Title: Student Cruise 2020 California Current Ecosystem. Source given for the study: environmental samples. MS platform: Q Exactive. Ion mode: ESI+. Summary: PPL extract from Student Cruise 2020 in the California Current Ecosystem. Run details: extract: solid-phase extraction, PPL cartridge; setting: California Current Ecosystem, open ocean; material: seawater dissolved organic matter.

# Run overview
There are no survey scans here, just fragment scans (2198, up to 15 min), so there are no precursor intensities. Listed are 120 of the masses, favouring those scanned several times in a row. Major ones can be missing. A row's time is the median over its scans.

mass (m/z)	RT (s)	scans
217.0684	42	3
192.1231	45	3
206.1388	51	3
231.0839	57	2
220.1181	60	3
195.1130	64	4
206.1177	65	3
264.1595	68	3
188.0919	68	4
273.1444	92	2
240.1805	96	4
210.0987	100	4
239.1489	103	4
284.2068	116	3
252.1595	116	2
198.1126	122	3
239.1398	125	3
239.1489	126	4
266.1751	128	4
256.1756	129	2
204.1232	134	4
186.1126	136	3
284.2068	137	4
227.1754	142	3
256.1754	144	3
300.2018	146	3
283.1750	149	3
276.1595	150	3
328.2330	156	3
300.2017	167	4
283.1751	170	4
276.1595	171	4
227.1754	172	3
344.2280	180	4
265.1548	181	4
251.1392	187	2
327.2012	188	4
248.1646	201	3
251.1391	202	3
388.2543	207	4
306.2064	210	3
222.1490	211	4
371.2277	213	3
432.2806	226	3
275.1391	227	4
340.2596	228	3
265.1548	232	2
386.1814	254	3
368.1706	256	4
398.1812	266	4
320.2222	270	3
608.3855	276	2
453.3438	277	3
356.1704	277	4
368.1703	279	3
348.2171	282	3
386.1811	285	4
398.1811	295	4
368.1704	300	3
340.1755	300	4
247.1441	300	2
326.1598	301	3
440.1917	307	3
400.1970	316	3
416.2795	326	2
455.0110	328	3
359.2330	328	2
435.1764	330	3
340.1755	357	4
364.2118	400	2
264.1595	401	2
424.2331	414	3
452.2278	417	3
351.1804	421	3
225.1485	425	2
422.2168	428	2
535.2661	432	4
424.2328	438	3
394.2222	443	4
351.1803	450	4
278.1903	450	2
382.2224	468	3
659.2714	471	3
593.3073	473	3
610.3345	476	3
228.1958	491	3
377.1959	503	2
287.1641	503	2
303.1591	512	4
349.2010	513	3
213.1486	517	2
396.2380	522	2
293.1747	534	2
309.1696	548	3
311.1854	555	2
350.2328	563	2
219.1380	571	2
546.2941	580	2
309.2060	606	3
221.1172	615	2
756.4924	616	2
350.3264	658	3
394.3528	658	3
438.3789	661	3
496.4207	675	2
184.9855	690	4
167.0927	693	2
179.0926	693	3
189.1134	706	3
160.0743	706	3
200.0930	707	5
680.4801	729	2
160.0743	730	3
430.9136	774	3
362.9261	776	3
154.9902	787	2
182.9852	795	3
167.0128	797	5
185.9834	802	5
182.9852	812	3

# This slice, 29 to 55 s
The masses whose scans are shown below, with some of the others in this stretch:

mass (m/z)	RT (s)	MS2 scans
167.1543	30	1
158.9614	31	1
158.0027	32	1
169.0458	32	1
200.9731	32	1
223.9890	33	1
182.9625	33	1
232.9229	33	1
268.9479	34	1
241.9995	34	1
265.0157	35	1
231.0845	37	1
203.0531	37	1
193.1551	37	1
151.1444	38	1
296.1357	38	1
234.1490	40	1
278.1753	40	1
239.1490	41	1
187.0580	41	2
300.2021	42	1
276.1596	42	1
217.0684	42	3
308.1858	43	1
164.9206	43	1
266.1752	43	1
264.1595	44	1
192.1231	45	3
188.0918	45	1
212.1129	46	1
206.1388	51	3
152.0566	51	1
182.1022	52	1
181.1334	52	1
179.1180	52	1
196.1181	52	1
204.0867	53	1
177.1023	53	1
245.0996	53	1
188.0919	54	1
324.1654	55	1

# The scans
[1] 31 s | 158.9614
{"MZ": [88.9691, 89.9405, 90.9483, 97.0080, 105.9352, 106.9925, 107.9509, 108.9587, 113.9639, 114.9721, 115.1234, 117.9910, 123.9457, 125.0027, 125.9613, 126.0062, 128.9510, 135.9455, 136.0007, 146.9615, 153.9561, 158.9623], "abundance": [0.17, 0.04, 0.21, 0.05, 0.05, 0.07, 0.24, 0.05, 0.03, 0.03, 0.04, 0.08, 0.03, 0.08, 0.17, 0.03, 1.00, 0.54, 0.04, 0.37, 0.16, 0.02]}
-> Reads as salt cluster ion. (p = 0.80)

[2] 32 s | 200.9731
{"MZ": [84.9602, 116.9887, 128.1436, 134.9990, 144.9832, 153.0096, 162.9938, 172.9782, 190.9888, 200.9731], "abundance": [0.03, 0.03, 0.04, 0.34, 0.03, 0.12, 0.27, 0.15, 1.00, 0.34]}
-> Reads as calcium adduct ion (CaC8H3NO3+). (p = 0.88)

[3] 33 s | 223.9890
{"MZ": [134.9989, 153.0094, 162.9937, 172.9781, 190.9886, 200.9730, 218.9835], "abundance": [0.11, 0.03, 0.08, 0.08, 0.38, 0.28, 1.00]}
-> Reads as metal adduct ion. (p = 0.58)

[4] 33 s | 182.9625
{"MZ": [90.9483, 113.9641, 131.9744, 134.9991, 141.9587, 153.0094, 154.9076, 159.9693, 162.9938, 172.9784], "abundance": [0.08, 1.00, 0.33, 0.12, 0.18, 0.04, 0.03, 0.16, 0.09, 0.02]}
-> Reads as inorganic or metal-containing ion. (p = 0.80)

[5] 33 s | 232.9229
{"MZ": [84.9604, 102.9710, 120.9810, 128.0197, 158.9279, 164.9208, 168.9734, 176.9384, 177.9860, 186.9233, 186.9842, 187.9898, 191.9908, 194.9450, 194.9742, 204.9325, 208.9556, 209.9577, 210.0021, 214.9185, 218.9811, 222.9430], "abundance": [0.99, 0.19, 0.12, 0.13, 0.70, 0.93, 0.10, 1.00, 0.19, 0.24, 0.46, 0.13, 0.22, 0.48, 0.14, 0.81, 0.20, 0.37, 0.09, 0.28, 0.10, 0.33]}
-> Reads as inorganic or metal-containing ion. (p = 0.80)

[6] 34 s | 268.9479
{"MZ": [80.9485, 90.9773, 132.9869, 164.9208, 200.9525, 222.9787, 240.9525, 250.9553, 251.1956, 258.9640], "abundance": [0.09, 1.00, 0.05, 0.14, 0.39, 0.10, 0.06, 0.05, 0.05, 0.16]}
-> Reads as inorganic or metal-containing ion. (p = 0.80)

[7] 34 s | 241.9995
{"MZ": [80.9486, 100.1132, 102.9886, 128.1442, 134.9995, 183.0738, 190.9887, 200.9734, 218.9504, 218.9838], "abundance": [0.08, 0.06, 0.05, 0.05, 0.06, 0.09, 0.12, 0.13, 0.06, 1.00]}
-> Reads as inorganic or metal-containing ion. (p = 0.80)

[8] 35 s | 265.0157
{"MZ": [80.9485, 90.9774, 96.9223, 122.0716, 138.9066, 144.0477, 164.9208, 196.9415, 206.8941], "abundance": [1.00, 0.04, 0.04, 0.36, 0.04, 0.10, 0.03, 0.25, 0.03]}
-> Reads as inorganic or metal-containing ion. (p = 0.80)

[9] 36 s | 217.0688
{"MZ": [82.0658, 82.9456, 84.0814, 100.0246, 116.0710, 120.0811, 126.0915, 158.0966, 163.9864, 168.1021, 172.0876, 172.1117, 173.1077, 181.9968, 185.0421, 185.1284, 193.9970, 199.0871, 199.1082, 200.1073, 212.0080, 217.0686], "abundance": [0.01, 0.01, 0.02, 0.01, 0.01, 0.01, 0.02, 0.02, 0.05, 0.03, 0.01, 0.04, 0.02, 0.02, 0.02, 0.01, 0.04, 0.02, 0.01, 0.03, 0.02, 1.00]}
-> Reads as inorganic or metal-containing ion. A better scan would help confirm this. (p = 0.78)

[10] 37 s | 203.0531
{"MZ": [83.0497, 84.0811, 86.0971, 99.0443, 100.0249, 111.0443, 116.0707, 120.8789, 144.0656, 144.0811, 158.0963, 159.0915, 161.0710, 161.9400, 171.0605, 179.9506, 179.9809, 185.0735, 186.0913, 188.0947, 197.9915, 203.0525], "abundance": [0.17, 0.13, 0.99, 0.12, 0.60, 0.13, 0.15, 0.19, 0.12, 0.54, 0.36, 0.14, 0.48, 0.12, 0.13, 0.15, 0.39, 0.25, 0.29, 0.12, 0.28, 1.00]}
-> Formula: undetermined. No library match.

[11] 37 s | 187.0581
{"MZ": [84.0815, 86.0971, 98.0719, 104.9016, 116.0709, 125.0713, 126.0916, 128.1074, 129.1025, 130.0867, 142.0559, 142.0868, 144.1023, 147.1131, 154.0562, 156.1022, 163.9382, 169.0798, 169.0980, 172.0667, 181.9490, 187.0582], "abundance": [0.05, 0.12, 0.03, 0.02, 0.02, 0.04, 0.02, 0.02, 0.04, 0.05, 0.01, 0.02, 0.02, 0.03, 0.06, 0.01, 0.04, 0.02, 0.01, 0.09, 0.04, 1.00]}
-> Formula: undetermined. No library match.

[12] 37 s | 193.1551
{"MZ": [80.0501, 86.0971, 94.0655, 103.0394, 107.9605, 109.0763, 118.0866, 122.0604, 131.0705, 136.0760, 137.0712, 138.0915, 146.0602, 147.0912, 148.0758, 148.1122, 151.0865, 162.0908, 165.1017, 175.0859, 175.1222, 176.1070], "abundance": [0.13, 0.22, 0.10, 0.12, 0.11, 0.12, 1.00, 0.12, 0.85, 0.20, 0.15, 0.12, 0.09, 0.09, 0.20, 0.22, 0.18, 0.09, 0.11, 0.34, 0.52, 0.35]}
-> By mass alone: 118.0866 C5H12NO2+, 86.0971 C5H12N+. Formula: undetermined. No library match.

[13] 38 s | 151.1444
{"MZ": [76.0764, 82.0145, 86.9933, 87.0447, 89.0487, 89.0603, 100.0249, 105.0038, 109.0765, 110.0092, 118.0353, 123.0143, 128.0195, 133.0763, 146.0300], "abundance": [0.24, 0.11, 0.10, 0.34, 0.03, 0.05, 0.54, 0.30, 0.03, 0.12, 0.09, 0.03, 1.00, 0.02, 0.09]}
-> By mass alone: 76.0764 C3H10NO+. Formula: undetermined. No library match.

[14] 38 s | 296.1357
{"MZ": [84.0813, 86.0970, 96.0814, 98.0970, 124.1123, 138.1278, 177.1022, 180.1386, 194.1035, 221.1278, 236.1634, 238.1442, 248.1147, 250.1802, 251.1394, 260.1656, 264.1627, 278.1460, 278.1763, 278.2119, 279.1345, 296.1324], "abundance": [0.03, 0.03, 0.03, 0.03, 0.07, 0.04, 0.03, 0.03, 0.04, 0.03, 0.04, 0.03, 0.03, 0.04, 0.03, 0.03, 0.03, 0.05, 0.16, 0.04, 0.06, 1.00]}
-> By mass alone: 138.1278 C9H16N+, 124.1123 C8H14N+, 98.0970 C6H12N+, 96.0814 C6H10N+, 86.0970 C5H12N+, 84.0813 C5H10N+. Formula: undetermined. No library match.

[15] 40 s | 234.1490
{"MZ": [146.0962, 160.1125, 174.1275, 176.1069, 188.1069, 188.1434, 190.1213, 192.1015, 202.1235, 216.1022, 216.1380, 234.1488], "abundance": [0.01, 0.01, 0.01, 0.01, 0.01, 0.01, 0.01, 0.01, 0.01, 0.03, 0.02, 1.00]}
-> The ion is C14H20NO2+. (p = 0.93).
Fragment ions:
  146.0962 C10H12N+ (C4H8O2 lost)
  160.1125 C11H14N+ (C3H6O2 lost)
  174.1275 C12H16N+ (C2H4O2 lost)
  176.1069 C11H14NO+ (C3H6O lost)
  188.1069 C12H14NO+ (C2H6O lost)
  188.1434 C13H18N+ (CH2O2 lost)
  202.1235 C13H16NO+ (CH4O lost)
  216.1380 C14H18NO+ (H2O lost)
  234.1488 C14H20NO2+ (precursor)

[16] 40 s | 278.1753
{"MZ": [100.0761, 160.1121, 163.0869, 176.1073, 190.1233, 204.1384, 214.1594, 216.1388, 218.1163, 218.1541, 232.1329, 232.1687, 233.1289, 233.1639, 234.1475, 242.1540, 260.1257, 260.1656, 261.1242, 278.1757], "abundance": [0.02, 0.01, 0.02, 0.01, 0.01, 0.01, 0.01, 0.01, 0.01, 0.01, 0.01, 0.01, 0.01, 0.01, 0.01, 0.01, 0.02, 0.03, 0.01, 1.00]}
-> Likely formula C16H23NO3 ([M+H]+, ion C16H24NO3+). (p = 0.86).
Fragment ions:
  100.0761 C5H10NO+
  160.1121 C11H14N+
  176.1073 C11H14NO+
  190.1233 C12H16NO+ (C4H8O2 lost)
  204.1384 C13H18NO+ (C3H6O2 lost)
  214.1594 C15H20N+ (CH2O2 + H2O lost)
  216.1388 C14H18NO+ (C2H6O2 lost)
  218.1541 C14H20NO+ (C2H4O2 lost)
  242.1540 C16H20NO+ (2 H2O lost)
  260.1656 C16H22NO2+ (H2O lost)
  278.1757 C16H24NO3+ (precursor)

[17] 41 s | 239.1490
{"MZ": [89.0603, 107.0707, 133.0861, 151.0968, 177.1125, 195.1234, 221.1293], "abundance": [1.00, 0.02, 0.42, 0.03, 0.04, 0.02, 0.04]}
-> [M+H]+ of C10H22O6, probably pentaethylene glycol, OCCOCCOCCOCCOCCO. (p = 0.84).
Chance of each structure for C10H22O6 [M+H]+:
  pentaethylene glycol, OCCOCCOCCOCCOCCO: 84%
  other: 16%
Fragment ions:
  89.0603 C4H9O2+ (piece *CCOCCO)
  177.1125 C8H17O4+ (piece *CCOCCOCCOCCO)

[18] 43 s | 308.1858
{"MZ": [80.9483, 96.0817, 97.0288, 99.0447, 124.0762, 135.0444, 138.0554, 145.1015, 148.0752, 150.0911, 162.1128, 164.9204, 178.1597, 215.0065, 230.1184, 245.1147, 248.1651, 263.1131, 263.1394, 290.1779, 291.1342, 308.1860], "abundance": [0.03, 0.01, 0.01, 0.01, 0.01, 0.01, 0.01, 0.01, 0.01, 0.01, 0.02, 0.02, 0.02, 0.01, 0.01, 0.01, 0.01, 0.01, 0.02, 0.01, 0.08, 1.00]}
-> Ion formula probably C17H26NO4+. A better scan would help confirm this.

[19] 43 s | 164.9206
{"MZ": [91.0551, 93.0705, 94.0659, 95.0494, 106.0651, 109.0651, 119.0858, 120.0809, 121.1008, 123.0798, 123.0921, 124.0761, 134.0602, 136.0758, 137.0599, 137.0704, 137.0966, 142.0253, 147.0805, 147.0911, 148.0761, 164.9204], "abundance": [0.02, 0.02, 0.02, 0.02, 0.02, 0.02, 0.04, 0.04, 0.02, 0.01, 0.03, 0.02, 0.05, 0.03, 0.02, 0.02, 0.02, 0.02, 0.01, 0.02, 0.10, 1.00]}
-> Formula: undetermined. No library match.

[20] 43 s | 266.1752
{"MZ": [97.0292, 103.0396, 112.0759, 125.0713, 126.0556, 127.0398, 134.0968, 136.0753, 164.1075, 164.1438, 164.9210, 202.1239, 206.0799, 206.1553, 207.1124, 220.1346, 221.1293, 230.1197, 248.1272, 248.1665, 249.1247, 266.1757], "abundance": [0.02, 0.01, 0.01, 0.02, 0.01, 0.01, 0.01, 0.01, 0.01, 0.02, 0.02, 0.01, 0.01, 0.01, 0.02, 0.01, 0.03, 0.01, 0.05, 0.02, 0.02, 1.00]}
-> The ion is C15H24NO3+.

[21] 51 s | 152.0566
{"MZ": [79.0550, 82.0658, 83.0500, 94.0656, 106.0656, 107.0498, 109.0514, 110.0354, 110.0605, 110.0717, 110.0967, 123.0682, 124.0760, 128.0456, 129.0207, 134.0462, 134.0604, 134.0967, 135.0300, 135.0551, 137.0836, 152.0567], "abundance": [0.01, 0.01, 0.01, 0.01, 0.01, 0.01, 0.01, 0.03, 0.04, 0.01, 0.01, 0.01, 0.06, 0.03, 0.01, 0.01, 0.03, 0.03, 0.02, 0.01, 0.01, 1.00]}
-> The ion is C5H6N5O+.

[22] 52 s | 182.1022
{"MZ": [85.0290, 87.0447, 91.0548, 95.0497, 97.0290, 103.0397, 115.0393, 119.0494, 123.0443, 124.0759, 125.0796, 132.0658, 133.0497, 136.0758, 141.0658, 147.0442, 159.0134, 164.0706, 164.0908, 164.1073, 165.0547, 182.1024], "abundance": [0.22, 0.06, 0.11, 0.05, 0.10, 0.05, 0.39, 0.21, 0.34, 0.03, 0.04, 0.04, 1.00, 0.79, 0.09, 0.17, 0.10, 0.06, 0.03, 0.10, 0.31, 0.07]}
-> Likely formula C6H12O5 ([M+NH4]+, ion C6H16NO5+).

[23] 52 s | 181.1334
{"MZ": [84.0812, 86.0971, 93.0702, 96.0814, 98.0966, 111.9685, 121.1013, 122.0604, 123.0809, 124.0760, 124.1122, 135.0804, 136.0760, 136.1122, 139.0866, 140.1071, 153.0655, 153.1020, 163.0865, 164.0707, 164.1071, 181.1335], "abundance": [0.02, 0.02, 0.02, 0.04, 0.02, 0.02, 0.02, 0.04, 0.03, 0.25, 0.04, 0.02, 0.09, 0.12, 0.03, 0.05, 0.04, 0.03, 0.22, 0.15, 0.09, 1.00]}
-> Ion formula probably C10H17N2O+. (p = 0.90).
Fragment ions:
  84.0812 C5H10N+ (C5H7NO lost)
  86.0971 C5H12N+ (C5H5NO lost)
  93.0702 C7H9+ (C3H8N2O lost)
  96.0814 C6H10N+ (C4H7NO lost)
  98.0966 C6H12N+ (C4H5NO lost)
  122.0604 C7H8NO+ (C3H9N lost)
  123.0809 C8H11O+ (C2H6N2 lost)
  124.0760 C7H10NO+ (C3H7N lost)
  124.1122 C8H14N+ (C2H3NO lost)
  135.0804 C9H11O+ (CH6N2 lost)
  136.0760 C8H10NO+ (C2H7N lost)
  136.1122 C9H14N+ (CH3NO lost)
  139.0866 C7H11N2O+ (C3H6 lost)
  140.1071 C8H14NO+ (C2H3N lost)
  153.1020 C8H13N2O+ (C2H4 lost)
  164.1071 C10H14NO+ (NH3 lost)
  181.1335 C10H17N2O+ (precursor)

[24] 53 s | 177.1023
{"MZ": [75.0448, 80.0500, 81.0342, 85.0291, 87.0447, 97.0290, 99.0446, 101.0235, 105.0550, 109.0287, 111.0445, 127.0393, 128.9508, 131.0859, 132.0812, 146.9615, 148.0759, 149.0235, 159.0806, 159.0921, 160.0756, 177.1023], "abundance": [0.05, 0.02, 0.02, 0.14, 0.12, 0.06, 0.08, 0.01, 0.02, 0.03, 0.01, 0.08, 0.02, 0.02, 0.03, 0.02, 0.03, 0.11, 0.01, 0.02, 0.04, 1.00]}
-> Likely formula C10H12N2O ([M+H]+, ion C10H13N2O+).

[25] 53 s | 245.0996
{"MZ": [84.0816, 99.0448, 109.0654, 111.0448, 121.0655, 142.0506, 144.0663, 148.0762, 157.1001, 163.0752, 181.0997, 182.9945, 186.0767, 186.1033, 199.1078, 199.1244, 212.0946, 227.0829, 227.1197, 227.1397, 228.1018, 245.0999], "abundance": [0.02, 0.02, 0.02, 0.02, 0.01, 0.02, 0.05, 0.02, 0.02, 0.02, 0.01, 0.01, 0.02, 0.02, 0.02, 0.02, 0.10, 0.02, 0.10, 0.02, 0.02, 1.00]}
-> By mass alone: 121.0655 C8H9O+, 109.0654 C7H9O+. Formula: undetermined. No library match.

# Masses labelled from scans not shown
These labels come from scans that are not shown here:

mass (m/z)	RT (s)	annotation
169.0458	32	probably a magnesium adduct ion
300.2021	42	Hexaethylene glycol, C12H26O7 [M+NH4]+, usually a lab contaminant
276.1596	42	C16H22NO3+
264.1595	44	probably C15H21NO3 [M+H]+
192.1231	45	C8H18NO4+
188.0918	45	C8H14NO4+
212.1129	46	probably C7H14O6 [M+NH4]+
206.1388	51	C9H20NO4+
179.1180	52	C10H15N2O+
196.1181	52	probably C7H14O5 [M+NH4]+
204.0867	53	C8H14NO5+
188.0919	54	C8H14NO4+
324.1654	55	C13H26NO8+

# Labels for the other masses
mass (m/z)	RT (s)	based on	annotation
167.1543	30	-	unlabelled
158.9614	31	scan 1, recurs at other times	probably a salt cluster ion (perhaps background, or a peak's tail)
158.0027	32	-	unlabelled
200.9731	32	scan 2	probably a calcium adduct ion
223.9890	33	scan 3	probably a metal adduct ion
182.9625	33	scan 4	probably an inorganic or metal-containing ion
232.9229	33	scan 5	probably an inorganic or metal-containing ion
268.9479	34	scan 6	probably an inorganic or metal-containing ion
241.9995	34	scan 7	probably an inorganic or metal-containing ion
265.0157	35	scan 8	probably an inorganic or metal-containing ion
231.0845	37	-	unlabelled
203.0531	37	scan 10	unlabelled
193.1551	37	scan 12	unlabelled
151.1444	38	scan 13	unlabelled
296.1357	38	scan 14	unlabelled
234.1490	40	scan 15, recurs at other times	C14H20NO2+ (perhaps background, or a peak's tail)
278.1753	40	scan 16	probably C16H23NO3 [M+H]+
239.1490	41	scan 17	likely pentaethylene glycol, C10H22O6 [M+H]+, usually a lab contaminant
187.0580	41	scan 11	unlabelled
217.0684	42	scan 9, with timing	probably [M+Na]+ of the molecule that gives 212.1129 (C7H14O6)
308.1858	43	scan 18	tentatively C17H26NO4+
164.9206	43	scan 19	unlabelled
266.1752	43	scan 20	probably C15H24NO3+
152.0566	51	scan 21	probably C5H6N5O+
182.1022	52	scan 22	probably C6H12O5 [M+NH4]+
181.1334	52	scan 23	tentatively C10H17N2O+
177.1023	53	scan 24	probably C10H12N2O [M+H]+
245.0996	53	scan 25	unlabelled

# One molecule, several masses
- At 46 s, 2 masses probably come from one molecule, C7H14O6: 212.1129 [M+NH4]+ and 217.0684 [M+Na]+.